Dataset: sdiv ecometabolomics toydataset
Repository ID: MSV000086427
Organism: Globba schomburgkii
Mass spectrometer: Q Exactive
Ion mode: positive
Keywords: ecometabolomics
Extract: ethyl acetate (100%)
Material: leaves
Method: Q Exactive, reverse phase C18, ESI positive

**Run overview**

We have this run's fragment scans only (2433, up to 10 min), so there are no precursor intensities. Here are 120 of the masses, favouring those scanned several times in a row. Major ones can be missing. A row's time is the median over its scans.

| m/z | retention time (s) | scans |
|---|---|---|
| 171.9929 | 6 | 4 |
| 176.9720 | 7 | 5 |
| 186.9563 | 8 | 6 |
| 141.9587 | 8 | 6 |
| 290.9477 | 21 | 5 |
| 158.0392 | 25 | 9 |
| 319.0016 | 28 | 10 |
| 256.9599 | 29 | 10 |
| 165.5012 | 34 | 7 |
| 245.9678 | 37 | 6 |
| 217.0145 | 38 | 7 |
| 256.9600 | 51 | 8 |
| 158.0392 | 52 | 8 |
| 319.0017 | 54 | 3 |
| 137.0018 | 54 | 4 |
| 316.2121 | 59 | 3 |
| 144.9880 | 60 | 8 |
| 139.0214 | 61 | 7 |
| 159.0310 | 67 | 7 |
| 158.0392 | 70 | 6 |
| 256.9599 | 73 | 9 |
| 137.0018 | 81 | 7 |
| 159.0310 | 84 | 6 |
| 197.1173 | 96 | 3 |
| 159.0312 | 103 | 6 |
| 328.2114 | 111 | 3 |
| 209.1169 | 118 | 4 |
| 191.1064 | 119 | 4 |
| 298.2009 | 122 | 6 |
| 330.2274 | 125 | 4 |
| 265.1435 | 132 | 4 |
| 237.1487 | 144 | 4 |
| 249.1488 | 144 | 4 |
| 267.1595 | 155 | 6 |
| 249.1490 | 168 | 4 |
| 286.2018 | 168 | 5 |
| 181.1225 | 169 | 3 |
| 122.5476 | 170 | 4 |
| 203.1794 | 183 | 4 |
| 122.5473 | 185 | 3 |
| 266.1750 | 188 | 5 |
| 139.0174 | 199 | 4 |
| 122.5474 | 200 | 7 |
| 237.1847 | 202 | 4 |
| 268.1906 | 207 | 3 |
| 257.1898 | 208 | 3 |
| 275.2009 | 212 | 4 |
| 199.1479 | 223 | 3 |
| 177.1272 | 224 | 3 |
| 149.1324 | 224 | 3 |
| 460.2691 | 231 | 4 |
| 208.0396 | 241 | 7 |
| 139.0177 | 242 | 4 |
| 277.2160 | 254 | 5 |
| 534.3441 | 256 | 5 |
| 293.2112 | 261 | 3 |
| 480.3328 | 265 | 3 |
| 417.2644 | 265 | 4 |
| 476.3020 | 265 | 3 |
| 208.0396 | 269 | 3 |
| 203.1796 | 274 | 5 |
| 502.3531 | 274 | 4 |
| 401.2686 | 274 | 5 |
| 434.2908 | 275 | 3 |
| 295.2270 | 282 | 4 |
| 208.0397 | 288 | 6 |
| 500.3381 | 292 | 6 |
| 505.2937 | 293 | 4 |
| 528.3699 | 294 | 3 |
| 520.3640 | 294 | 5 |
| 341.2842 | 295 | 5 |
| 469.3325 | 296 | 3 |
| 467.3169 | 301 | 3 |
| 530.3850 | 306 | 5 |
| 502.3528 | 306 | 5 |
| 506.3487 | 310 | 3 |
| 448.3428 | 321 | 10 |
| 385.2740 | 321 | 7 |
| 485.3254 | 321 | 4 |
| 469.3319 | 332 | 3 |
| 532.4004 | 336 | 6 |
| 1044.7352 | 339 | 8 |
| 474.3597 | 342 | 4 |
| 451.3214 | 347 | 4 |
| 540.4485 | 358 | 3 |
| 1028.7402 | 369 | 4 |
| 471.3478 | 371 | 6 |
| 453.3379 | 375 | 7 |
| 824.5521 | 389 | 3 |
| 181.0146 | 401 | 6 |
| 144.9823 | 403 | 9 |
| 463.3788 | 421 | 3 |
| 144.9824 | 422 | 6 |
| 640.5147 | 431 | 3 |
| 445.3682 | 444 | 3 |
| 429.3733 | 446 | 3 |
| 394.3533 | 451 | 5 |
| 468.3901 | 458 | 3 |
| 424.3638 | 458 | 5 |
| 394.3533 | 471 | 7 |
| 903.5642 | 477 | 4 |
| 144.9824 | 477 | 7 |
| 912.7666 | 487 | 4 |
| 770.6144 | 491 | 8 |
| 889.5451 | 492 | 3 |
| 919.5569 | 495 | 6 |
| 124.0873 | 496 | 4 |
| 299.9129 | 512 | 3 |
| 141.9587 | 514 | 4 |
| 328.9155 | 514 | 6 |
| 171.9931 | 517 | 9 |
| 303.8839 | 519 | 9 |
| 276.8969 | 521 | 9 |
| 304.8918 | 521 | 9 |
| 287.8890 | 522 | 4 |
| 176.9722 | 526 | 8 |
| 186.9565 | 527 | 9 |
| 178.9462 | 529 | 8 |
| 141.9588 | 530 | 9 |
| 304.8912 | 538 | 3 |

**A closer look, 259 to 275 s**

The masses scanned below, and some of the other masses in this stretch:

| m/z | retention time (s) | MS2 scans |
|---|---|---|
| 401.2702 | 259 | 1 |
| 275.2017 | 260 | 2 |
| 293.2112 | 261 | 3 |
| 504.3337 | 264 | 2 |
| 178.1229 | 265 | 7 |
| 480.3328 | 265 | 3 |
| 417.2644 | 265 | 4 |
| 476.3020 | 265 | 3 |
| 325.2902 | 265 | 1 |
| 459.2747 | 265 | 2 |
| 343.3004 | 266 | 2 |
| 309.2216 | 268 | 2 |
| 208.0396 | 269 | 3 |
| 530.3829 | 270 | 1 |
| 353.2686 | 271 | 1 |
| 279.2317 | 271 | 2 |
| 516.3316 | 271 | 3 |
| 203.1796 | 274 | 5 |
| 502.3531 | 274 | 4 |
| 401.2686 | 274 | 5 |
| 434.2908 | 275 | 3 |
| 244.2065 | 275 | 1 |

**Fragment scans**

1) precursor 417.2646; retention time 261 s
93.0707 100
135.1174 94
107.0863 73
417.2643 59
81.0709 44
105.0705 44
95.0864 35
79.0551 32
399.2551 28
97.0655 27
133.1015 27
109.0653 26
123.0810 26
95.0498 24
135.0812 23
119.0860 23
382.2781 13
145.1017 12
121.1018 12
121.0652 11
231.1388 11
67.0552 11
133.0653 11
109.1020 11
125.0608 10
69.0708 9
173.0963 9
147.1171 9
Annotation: Ion formula C25H37O5+; adduct and structure open. (p = 1.00).
Peak formulas, by exact mass:
  67.0552 C5H7+
  69.0708 C5H9+
  79.0551 C6H7+
  81.0709 C6H9+
  93.0707 C7H9+
  95.0498 C6H7O+
  95.0864 C7H11+
  97.0655 C6H9O+
  105.0705 C8H9+
  107.0863 C8H11+
  109.0653 C7H9O+
  109.1020 C8H13+
  119.0860 C9H11+
  121.0652 C8H9O+
  121.1018 C9H13+
  123.0810 C8H11O+
  125.0608 C7H9O2+
  133.0653 C9H9O+
  133.1015 C10H13+
  135.0812 C9H11O+
  135.1174 C10H15+
  145.1017 C11H13+
  147.1171 C11H15+
  173.0963 C12H13O+
  231.1388 C15H19O2+
  399.2551 C25H35O4+ (loss of H2O)
  417.2643 C25H37O5+ (precursor)

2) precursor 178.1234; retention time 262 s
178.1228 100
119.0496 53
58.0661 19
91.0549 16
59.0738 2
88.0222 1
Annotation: Ion formula C11H16NO+; adduct and structure open. (p = 1.00). Class: Benzene and substituted derivatives.
Peak formulas, by exact mass:
  58.0661 C3H8N+
  91.0549 C7H7+ (loss of C4H9NO)
  119.0496 C8H7O+ (loss of C3H9N)
  178.1228 C11H16NO+ (precursor)
Ranked candidates for C11H16NO [M]+:
  0.34 (3-formylphenyl)methyl-trimethylazanium, C[N+](C)(C)Cc1cccc(C=O)c1
  0.27 (2-formylphenyl)methyl-trimethylazanium, C[N+](C)(C)Cc1ccccc1C=O
  0.16 trimethyl(phenacyl)azanium, C[N+](C)(C)CC(=O)c1ccccc1
  0.04 (4-formylphenyl)methyl-trimethylazanium, C[N+](C)(C)Cc1ccc(C=O)cc1
  0.19 none of these

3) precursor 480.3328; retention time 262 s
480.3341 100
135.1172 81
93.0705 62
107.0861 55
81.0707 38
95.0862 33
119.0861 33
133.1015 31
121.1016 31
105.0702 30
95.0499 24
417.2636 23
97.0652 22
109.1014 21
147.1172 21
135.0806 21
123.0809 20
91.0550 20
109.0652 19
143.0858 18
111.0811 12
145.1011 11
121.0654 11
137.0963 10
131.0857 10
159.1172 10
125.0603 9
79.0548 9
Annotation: Ion formula C27H46NO6+; adduct and structure open. (p = 0.96).
Peak formulas, by exact mass:
  79.0548 C6H7+
  81.0707 C6H9+
  91.0550 C7H7+
  93.0705 C7H9+
  95.0499 C6H7O+
  95.0862 C7H11+
  97.0652 C6H9O+
  105.0702 C8H9+
  107.0861 C8H11+
  109.0652 C7H9O+
  109.1014 C8H13+
  111.0811 C7H11O+
  119.0861 C9H11+
  121.0654 C8H9O+
  121.1016 C9H13+
  123.0809 C8H11O+
  125.0603 C7H9O2+
  131.0857 C10H11+
  133.1015 C10H13+
  135.0806 C9H11O+
  135.1172 C10H15+
  137.0963 C9H13O+
  143.0858 C11H11+
  145.1011 C11H13+
  147.1172 C11H15+
  159.1172 C12H15+
  417.2636 C25H37O5+
  480.3341 C27H46NO6+ (precursor)

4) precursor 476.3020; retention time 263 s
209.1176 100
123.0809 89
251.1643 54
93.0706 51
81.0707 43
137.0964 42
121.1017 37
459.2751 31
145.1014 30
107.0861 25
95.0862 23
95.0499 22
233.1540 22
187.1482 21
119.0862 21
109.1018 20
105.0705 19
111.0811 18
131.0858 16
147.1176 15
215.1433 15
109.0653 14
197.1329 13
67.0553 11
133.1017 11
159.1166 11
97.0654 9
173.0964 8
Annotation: Likely formula C27H38O6 ([M+NH4]+, ion C27H42NO6+). (p = 0.81).
Peak formulas, by exact mass:
  67.0553 C5H7+
  81.0707 C6H9+
  93.0706 C7H9+
  95.0499 C6H7O+
  95.0862 C7H11+
  97.0654 C6H9O+
  105.0705 C8H9+
  107.0861 C8H11+
  109.0653 C7H9O+
  109.1018 C8H13+
  111.0811 C7H11O+
  119.0862 C9H11+
  121.1017 C9H13+
  123.0809 C8H11O+
  131.0858 C10H11+
  133.1017 C10H13+
  137.0964 C9H13O+
  145.1014 C11H13+
  147.1176 C11H15+
  159.1166 C12H15+
  173.0964 C12H13O+
  187.1482 C14H19+
  197.1329 C15H17+
  209.1176 C12H17O3+
  215.1433 C15H19O+
  233.1540 C15H21O2+
  251.1643 C15H23O3+
  459.2751 C27H39O6+ (loss of NH3)

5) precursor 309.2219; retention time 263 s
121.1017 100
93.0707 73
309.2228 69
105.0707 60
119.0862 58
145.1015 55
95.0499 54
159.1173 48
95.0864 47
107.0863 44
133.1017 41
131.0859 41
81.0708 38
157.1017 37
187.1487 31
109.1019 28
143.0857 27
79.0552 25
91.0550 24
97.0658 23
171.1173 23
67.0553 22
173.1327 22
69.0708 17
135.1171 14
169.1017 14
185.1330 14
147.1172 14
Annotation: Ion formula C22H29O+; adduct and structure open. (p = 0.97).
Peak formulas, by exact mass:
  67.0553 C5H7+
  69.0708 C5H9+
  79.0552 C6H7+
  81.0708 C6H9+
  91.0550 C7H7+
  93.0707 C7H9+
  95.0499 C6H7O+
  95.0864 C7H11+
  97.0658 C6H9O+
  105.0707 C8H9+
  107.0863 C8H11+
  109.1019 C8H13+
  119.0862 C9H11+
  121.1017 C9H13+
  131.0859 C10H11+
  133.1017 C10H13+
  135.1171 C10H15+
  143.0857 C11H11+
  145.1015 C11H13+
  147.1172 C11H15+
  157.1017 C12H13+
  159.1173 C12H15+
  169.1017 C13H13+
  171.1173 C13H15+
  173.1327 C13H17+
  185.1330 C14H17+
  187.1487 C14H19+
  309.2228 C22H29O+ (precursor)
Ranked candidates:
  0.19 CC(C=CC=C(C)C=CC1C(C)=CC(O)CC1(C)C)=CC=CC=O as [M+H-H2O]+
  0.11 CC(C=CC=C(C)C=CC=CC1=C(C)C=CCC1(C)C)=CC=O as [M+H]+
  0.04 2,6,11,15-tetramethyloctadeca-2,4,6,8,10,12,14,16-octaenal, CC=CC(C)=CC=CC(C)=CC=CC=C(C)C=CC=C(C)C=O as [M+H]+
  0.66 none of these

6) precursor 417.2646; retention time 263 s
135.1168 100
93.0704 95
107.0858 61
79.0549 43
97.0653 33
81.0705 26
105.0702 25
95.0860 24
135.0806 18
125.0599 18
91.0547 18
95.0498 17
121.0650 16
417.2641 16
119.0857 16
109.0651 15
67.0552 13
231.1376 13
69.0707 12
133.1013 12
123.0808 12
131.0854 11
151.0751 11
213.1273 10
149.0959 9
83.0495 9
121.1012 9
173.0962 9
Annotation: Ion formula C25H37O5+; adduct and structure open. (p = 1.00).
Peak formulas, by exact mass:
  67.0552 C5H7+
  69.0707 C5H9+
  79.0549 C6H7+
  81.0705 C6H9+
  83.0495 C5H7O+
  91.0547 C7H7+
  93.0704 C7H9+
  95.0498 C6H7O+
  95.0860 C7H11+
  97.0653 C6H9O+
  105.0702 C8H9+
  107.0858 C8H11+
  109.0651 C7H9O+
  119.0857 C9H11+
  121.0650 C8H9O+
  121.1012 C9H13+
  123.0808 C8H11O+
  125.0599 C7H9O2+
  131.0854 C10H11+
  133.1013 C10H13+
  135.0806 C9H11O+
  135.1168 C10H15+
  149.0959 C10H13O+
  151.0751 C9H11O2+
  173.0962 C12H13O+
  213.1273 C15H17O+
  231.1376 C15H19O2+
  417.2641 C25H37O5+ (precursor)

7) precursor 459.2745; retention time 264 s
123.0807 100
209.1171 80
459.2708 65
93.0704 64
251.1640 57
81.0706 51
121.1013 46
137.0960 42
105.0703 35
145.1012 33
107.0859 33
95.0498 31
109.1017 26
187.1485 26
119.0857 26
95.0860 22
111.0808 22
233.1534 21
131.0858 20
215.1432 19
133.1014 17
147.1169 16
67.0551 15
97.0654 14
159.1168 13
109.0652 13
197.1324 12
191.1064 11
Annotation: Comes out with scan 4, and together they fit one molecule, C27H38O6, as [M+NH4]+ there and [M+H]+ here. Going by this scan only: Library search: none. Ranked ion formulas (unconfirmed): C27H39O6+, score 0.57. If C27H39O6+: peaks explained: 251.1640 C15H23O3+, 233.1534 C15H21O2+, 215.1432 C15H19O+, 209.1171 C12H17O3+, 197.1324 C15H17+, 191.1064 C12H15O2+, 187.1485 C14H19+, 159.1168 C12H15+, 147.1169 C11H15+, 145.1012 C11H13+, 137.0960 C9H13O+, 133.1014 C10H13+, 131.0858 C10H11+, 123.0807 C8H11O+, 121.1013 C9H13+, 119.0857 C9H11+, 111.0808 C7H11O+, 109.1017 C8H13+, 109.0652 C7H9O+, 107.0859 C8H11+, 105.0703 C8H9+, 97.0654 C6H9O+, 95.0860 C7H11+, 95.0498 C6H7O+, 93.0704 C7H9+, 81.0706 C6H9+, 67.0551 C5H7+.

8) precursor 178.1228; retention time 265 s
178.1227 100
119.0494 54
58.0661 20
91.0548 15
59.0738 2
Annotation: Ion formula C11H16NO+; adduct and structure open. (p = 1.00). Class: Benzene and substituted derivatives.
Peak formulas, by exact mass:
  58.0661 C3H8N+
  91.0548 C7H7+ (loss of C4H9NO)
  119.0494 C8H7O+ (loss of C3H9N)
  178.1227 C11H16NO+ (precursor)
Ranked candidates for C11H16NO [M]+:
  0.34 (3-formylphenyl)methyl-trimethylazanium, C[N+](C)(C)Cc1cccc(C=O)c1
  0.27 (2-formylphenyl)methyl-trimethylazanium, C[N+](C)(C)Cc1ccccc1C=O
  0.16 trimethyl(phenacyl)azanium, C[N+](C)(C)CC(=O)c1ccccc1
  0.04 (4-formylphenyl)methyl-trimethylazanium, C[N+](C)(C)Cc1ccc(C=O)cc1
  0.19 none of these

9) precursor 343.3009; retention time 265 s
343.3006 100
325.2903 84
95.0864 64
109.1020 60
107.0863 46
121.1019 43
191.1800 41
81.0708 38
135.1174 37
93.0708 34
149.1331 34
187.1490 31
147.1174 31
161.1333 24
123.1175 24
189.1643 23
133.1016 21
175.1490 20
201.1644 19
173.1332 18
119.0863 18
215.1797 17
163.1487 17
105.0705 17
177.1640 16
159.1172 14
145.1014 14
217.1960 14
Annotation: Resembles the [M+H-H2O]+ spectrum of 24(S)-hydroxycholesterol (CC(C)C(O)CCC(C)C1CCC2C3CC=C4CC(O)CCC4(C)C3CCC12C, m/z 385.3465); the precursor differs by -C3H6. (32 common, 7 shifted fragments) That gives C24H39O+. The scaffold is a hypothesis.
Peak formulas, by exact mass:
  81.0708 C6H9+
  93.0708 C7H9+
  95.0864 C7H11+
  105.0705 C8H9+
  107.0863 C8H11+
  109.1020 C8H13+
  119.0863 C9H11+
  121.1019 C9H13+
  123.1175 C9H15+
  133.1016 C10H13+
  135.1174 C10H15+
  145.1014 C11H13+
  147.1174 C11H15+
  149.1331 C11H17+
  159.1172 C12H15+
  161.1333 C12H17+
  163.1487 C12H19+
  173.1332 C13H17+
  175.1490 C13H19+
  177.1640 C13H21+
  187.1490 C14H19+
  189.1643 C14H21+
  191.1800 C14H23+
  201.1644 C15H21+
  215.1797 C16H23+
  217.1960 C16H25+
  325.2903 C24H37+ (loss of H2O)
  343.3006 C24H39O+ (precursor)

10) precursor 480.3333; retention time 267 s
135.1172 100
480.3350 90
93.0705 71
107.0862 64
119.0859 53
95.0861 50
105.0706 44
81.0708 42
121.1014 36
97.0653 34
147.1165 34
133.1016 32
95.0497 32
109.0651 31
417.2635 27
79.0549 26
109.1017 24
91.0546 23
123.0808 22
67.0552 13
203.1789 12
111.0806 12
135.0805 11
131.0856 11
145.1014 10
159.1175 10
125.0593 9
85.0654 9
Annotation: Ion formula C27H46NO6+; adduct and structure open. (p = 0.96).
Peak formulas, by exact mass:
  67.0552 C5H7+
  79.0549 C6H7+
  81.0708 C6H9+
  85.0654 C5H9O+
  91.0546 C7H7+
  93.0705 C7H9+
  95.0497 C6H7O+
  95.0861 C7H11+
  97.0653 C6H9O+
  105.0706 C8H9+
  107.0862 C8H11+
  109.0651 C7H9O+
  109.1017 C8H13+
  111.0806 C7H11O+
  119.0859 C9H11+
  121.1014 C9H13+
  123.0808 C8H11O+
  125.0593 C7H9O2+
  131.0856 C10H11+
  133.1016 C10H13+
  135.0805 C9H11O+
  135.1172 C10H15+
  145.1014 C11H13+
  147.1165 C11H15+
  159.1175 C12H15+
  203.1789 C15H23+
  417.2635 C25H37O5+
  480.3350 C27H46NO6+ (precursor)

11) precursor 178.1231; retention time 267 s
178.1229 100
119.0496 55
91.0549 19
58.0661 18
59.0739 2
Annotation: Ion formula C11H16NO+; adduct and structure open. (p = 1.00). Class: Benzene and substituted derivatives.
Peak formulas, by exact mass:
  58.0661 C3H8N+
  91.0549 C7H7+ (loss of C4H9NO)
  119.0496 C8H7O+ (loss of C3H9N)
  178.1229 C11H16NO+ (precursor)
Ranked candidates for C11H16NO [M]+:
  0.34 (3-formylphenyl)methyl-trimethylazanium, C[N+](C)(C)Cc1cccc(C=O)c1
  0.27 (2-formylphenyl)methyl-trimethylazanium, C[N+](C)(C)Cc1ccccc1C=O
  0.16 trimethyl(phenacyl)azanium, C[N+](C)(C)CC(=O)c1ccccc1
  0.04 (4-formylphenyl)methyl-trimethylazanium, C[N+](C)(C)Cc1ccc(C=O)cc1
  0.19 none of these

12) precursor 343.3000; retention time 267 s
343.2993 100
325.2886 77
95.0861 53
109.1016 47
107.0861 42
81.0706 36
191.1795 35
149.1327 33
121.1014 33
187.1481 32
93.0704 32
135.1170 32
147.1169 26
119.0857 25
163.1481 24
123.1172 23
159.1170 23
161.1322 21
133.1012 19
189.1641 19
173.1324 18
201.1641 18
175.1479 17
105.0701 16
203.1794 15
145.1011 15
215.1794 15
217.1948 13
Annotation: Ion formula C24H39O+; adduct and structure open. (p = 0.99).
Peak formulas, by exact mass:
  81.0706 C6H9+
  93.0704 C7H9+
  95.0861 C7H11+
  105.0701 C8H9+
  107.0861 C8H11+
  109.1016 C8H13+
  119.0857 C9H11+
  121.1014 C9H13+
  123.1172 C9H15+
  133.1012 C10H13+
  135.1170 C10H15+
  145.1011 C11H13+
  147.1169 C11H15+
  149.1327 C11H17+
  159.1170 C12H15+
  161.1322 C12H17+
  163.1481 C12H19+
  173.1324 C13H17+
  175.1479 C13H19+
  187.1481 C14H19+
  189.1641 C14H21+
  191.1795 C14H23+
  201.1641 C15H21+
  203.1794 C15H23+
  215.1794 C16H23+
  217.1948 C16H25+
  325.2886 C24H37+ (loss of H2O)
  343.2993 C24H39O+ (precursor)

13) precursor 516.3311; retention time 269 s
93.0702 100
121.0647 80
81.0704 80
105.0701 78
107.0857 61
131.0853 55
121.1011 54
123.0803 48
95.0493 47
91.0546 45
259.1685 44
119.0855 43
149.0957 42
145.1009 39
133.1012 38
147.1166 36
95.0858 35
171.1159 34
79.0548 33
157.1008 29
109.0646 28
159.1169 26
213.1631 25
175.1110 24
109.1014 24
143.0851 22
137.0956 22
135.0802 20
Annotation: Likely formula C30H42O6 ([M+NH4]+, ion C30H46NO6+). (p = 0.80).
Peak formulas, by exact mass:
  79.0548 C6H7+
  81.0704 C6H9+
  91.0546 C7H7+
  93.0702 C7H9+
  95.0493 C6H7O+
  95.0858 C7H11+
  105.0701 C8H9+
  107.0857 C8H11+
  109.0646 C7H9O+
  109.1014 C8H13+
  119.0855 C9H11+
  121.0647 C8H9O+
  121.1011 C9H13+
  123.0803 C8H11O+
  131.0853 C10H11+
  133.1012 C10H13+
  135.0802 C9H11O+
  137.0956 C9H13O+
  143.0851 C11H11+
  145.1009 C11H13+
  147.1166 C11H15+
  149.0957 C10H13O+
  157.1008 C12H13+
  159.1169 C12H15+
  171.1159 C13H15+
  175.1110 C12H15O+
  213.1631 C16H21+
  259.1685 C17H23O2+

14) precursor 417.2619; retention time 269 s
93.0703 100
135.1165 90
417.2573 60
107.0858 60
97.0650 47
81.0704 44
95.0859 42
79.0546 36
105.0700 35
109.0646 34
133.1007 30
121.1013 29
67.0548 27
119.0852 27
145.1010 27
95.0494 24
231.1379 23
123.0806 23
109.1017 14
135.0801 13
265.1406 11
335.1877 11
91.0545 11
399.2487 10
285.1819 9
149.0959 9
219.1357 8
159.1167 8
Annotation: Level 3: related to the [M+H]+ ion of Oxprenoate, CCCC1CC2=CC(=O)CCC2(C)C2CCC3(C)C(CCC3(O)CCC(=O)O)C12, with +O -H2 (+13.9793 Da). (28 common, 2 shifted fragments) Likely C25H36O5, observed as [M+H]+. Treat the relationship as a lead only.
Peak formulas, by exact mass:
  67.0548 C5H7+
  79.0546 C6H7+
  81.0704 C6H9+
  91.0545 C7H7+
  93.0703 C7H9+
  95.0494 C6H7O+
  95.0859 C7H11+
  97.0650 C6H9O+
  105.0700 C8H9+
  107.0858 C8H11+
  109.0646 C7H9O+
  109.1017 C8H13+
  119.0852 C9H11+
  121.1013 C9H13+
  123.0806 C8H11O+
  133.1007 C10H13+
  135.0801 C9H11O+
  135.1165 C10H15+
  145.1010 C11H13+
  149.0959 C10H13O+
  159.1167 C12H15+

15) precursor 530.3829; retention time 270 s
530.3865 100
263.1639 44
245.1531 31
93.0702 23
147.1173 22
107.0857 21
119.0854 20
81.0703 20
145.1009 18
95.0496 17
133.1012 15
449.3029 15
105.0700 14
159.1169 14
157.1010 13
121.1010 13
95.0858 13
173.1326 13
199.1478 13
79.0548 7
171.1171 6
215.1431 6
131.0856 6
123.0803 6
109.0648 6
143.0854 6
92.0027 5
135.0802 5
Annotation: Ion formula C32H52NO5+; adduct and structure open. (p = 0.98).
Peak formulas, by exact mass:
  79.0548 C6H7+
  81.0703 C6H9+
  93.0702 C7H9+
  95.0496 C6H7O+
  95.0858 C7H11+
  105.0700 C8H9+
  107.0857 C8H11+
  109.0648 C7H9O+
  119.0854 C9H11+
  121.1010 C9H13+
  123.0803 C8H11O+
  131.0856 C10H11+
  133.1012 C10H13+
  135.0802 C9H11O+
  143.0854 C11H11+
  145.1009 C11H13+
  147.1173 C11H15+
  157.1010 C12H13+
  159.1169 C12H15+
  171.1171 C13H15+
  173.1326 C13H17+
  199.1478 C15H19+
  215.1431 C15H19O+
  245.1531 C16H21O2+
  263.1639 C16H23O3+
  449.3029 C30H41O3+
  530.3865 C32H52NO5+ (precursor)

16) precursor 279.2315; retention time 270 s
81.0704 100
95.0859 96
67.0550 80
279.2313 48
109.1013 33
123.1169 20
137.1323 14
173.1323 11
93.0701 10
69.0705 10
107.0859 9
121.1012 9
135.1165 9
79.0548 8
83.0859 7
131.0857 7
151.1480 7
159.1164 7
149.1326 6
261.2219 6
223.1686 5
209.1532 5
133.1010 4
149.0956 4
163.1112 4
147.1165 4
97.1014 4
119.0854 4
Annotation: Ion formula C18H31O2+; adduct and structure open. (p = 1.00). Class: Fatty Acyls.
Peak formulas, by exact mass:
  67.0550 C5H7+
  69.0705 C5H9+
  79.0548 C6H7+
  81.0704 C6H9+
  83.0859 C6H11+
  93.0701 C7H9+
  95.0859 C7H11+
  107.0859 C8H11+
  109.1013 C8H13+
  121.1012 C9H13+
  123.1169 C9H15+
  131.0857 C10H11+
  133.1010 C10H13+
  135.1165 C10H15+
  137.1323 C10H17+
  149.1326 C11H17+
  151.1480 C11H19+
  209.1532 C13H21O2+ (loss of C5H10)
  223.1686 C14H23O2+ (loss of C4H8)
  261.2219 C18H29O+ (loss of H2O)
  279.2313 C18H31O2+ (precursor)

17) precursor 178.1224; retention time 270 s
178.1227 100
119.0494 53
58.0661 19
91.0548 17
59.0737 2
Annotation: Ion formula C11H16NO+; adduct and structure open. (p = 1.00). Class: Benzene and substituted derivatives.
Peak formulas, by exact mass:
  58.0661 C3H8N+
  91.0548 C7H7+ (loss of C4H9NO)
  119.0494 C8H7O+ (loss of C3H9N)
  178.1227 C11H16NO+ (precursor)
Ranked candidates for C11H16NO [M]+:
  0.34 (3-formylphenyl)methyl-trimethylazanium, C[N+](C)(C)Cc1cccc(C=O)c1
  0.27 (2-formylphenyl)methyl-trimethylazanium, C[N+](C)(C)Cc1ccccc1C=O
  0.16 trimethyl(phenacyl)azanium, C[N+](C)(C)CC(=O)c1ccccc1
  0.04 (4-formylphenyl)methyl-trimethylazanium, C[N+](C)(C)Cc1ccc(C=O)cc1
  0.19 none of these

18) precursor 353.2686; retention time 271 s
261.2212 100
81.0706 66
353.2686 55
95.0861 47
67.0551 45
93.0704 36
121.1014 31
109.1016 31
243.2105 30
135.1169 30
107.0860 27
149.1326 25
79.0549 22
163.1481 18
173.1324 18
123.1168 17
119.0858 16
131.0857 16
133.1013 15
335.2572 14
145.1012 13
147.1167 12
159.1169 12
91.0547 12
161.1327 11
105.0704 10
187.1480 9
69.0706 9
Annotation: Ion formula C21H37O4+; adduct and structure open. (p = 1.00). Class: Fatty Acyls.
Peak formulas, by exact mass:
  67.0551 C5H7+
  69.0706 C5H9+
  79.0549 C6H7+
  81.0706 C6H9+
  91.0547 C7H7+
  93.0704 C7H9+
  95.0861 C7H11+
  105.0704 C8H9+
  107.0860 C8H11+
  109.1016 C8H13+
  119.0858 C9H11+
  121.1014 C9H13+
  123.1168 C9H15+
  131.0857 C10H11+
  133.1013 C10H13+
  135.1169 C10H15+
  145.1012 C11H13+
  147.1167 C11H15+
  149.1326 C11H17+
  159.1169 C12H15+
  161.1327 C12H17+
  163.1481 C12H19+
  173.1324 C13H17+
  187.1480 C14H19+
  243.2105 C18H27+
  261.2212 C18H29O+ (loss of C3H8O3)
  335.2572 C21H35O3+ (loss of H2O)
  353.2686 C21H37O4+ (precursor)

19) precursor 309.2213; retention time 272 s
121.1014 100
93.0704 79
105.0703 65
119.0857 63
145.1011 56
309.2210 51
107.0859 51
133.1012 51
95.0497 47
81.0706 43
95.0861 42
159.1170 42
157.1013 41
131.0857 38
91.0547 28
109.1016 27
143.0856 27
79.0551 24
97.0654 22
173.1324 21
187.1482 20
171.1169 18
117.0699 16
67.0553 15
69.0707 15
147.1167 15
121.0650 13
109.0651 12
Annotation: Ion formula C22H29O+; adduct and structure open. (p = 0.97).
Peak formulas, by exact mass:
  67.0553 C5H7+
  69.0707 C5H9+
  79.0551 C6H7+
  81.0706 C6H9+
  91.0547 C7H7+
  93.0704 C7H9+
  95.0497 C6H7O+
  95.0861 C7H11+
  97.0654 C6H9O+
  105.0703 C8H9+
  107.0859 C8H11+
  109.0651 C7H9O+
  109.1016 C8H13+
  117.0699 C9H9+
  119.0857 C9H11+
  121.0650 C8H9O+
  121.1014 C9H13+
  131.0857 C10H11+
  133.1012 C10H13+
  143.0856 C11H11+
  145.1011 C11H13+
  147.1167 C11H15+
  157.1013 C12H13+
  159.1170 C12H15+
  171.1169 C13H15+
  173.1324 C13H17+
  187.1482 C14H19+
  309.2210 C22H29O+ (precursor)

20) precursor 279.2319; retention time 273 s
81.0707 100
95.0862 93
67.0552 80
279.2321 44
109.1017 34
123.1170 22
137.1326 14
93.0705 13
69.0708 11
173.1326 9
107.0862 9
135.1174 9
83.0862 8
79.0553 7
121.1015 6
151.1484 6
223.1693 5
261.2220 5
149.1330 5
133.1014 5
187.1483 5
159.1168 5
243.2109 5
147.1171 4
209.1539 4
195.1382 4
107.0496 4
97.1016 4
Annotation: Ion formula C18H31O2+; adduct and structure open. (p = 1.00). Class: Fatty Acyls.
Peak formulas, by exact mass:
  67.0552 C5H7+
  69.0708 C5H9+
  79.0553 C6H7+
  81.0707 C6H9+
  83.0862 C6H11+
  93.0705 C7H9+
  95.0862 C7H11+
  107.0862 C8H11+
  109.1017 C8H13+
  121.1015 C9H13+
  123.1170 C9H15+
  133.1014 C10H13+
  135.1174 C10H15+
  137.1326 C10H17+
  147.1171 C11H15+
  149.1330 C11H17+
  151.1484 C11H19+
  209.1539 C13H21O2+ (loss of C5H10)
  223.1693 C14H23O2+ (loss of C4H8)
  243.2109 C18H27+ (loss of 2 H2O)
  261.2220 C18H29O+ (loss of H2O)
  279.2321 C18H31O2+ (precursor)

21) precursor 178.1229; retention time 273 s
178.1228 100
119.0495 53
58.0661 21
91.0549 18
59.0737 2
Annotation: Ion formula C11H16NO+; adduct and structure open. (p = 1.00). Class: Benzene and substituted derivatives.
Peak formulas, by exact mass:
  58.0661 C3H8N+
  91.0549 C7H7+ (loss of C4H9NO)
  119.0495 C8H7O+ (loss of C3H9N)
  178.1228 C11H16NO+ (precursor)
Ranked candidates for C11H16NO [M]+:
  0.34 (3-formylphenyl)methyl-trimethylazanium, C[N+](C)(C)Cc1cccc(C=O)c1
  0.27 (2-formylphenyl)methyl-trimethylazanium, C[N+](C)(C)Cc1ccccc1C=O
  0.16 trimethyl(phenacyl)azanium, C[N+](C)(C)CC(=O)c1ccccc1
  0.04 (4-formylphenyl)methyl-trimethylazanium, C[N+](C)(C)Cc1ccc(C=O)cc1
  0.19 none of these

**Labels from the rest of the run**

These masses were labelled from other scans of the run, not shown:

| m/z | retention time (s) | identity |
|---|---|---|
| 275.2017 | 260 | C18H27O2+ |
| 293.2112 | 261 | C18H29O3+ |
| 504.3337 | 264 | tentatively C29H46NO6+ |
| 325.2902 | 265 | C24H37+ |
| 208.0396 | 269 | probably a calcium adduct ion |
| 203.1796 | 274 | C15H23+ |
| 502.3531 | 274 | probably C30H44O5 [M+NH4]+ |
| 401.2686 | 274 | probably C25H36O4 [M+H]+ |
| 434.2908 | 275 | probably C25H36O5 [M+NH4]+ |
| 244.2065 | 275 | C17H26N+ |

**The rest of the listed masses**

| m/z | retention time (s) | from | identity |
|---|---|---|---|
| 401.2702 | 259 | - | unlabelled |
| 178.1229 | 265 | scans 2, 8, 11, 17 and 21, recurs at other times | C11H16NO+ (perhaps background, or a peak's tail) |
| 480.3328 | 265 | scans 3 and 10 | C27H46NO6+ |
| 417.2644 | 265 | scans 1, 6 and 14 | probably C25H36O5 [M+H]+ |
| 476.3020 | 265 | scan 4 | probably C27H38O6 [M+NH4]+ |
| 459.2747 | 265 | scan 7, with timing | probably [M+H]+ of the molecule that gives 476.3020 (C27H38O6) |
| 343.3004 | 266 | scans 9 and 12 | C24H39O+ |
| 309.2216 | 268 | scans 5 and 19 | C22H29O+ |
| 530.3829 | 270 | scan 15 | C32H52NO5+ |
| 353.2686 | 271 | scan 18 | C21H37O4+ |
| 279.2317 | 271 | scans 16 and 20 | C18H31O2+ |
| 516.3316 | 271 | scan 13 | probably C30H42O6 [M+NH4]+ |

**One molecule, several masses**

- At 265 s, 2 masses probably come from one molecule, C27H38O6: 476.3020 [M+NH4]+ and 459.2747 [M+H]+.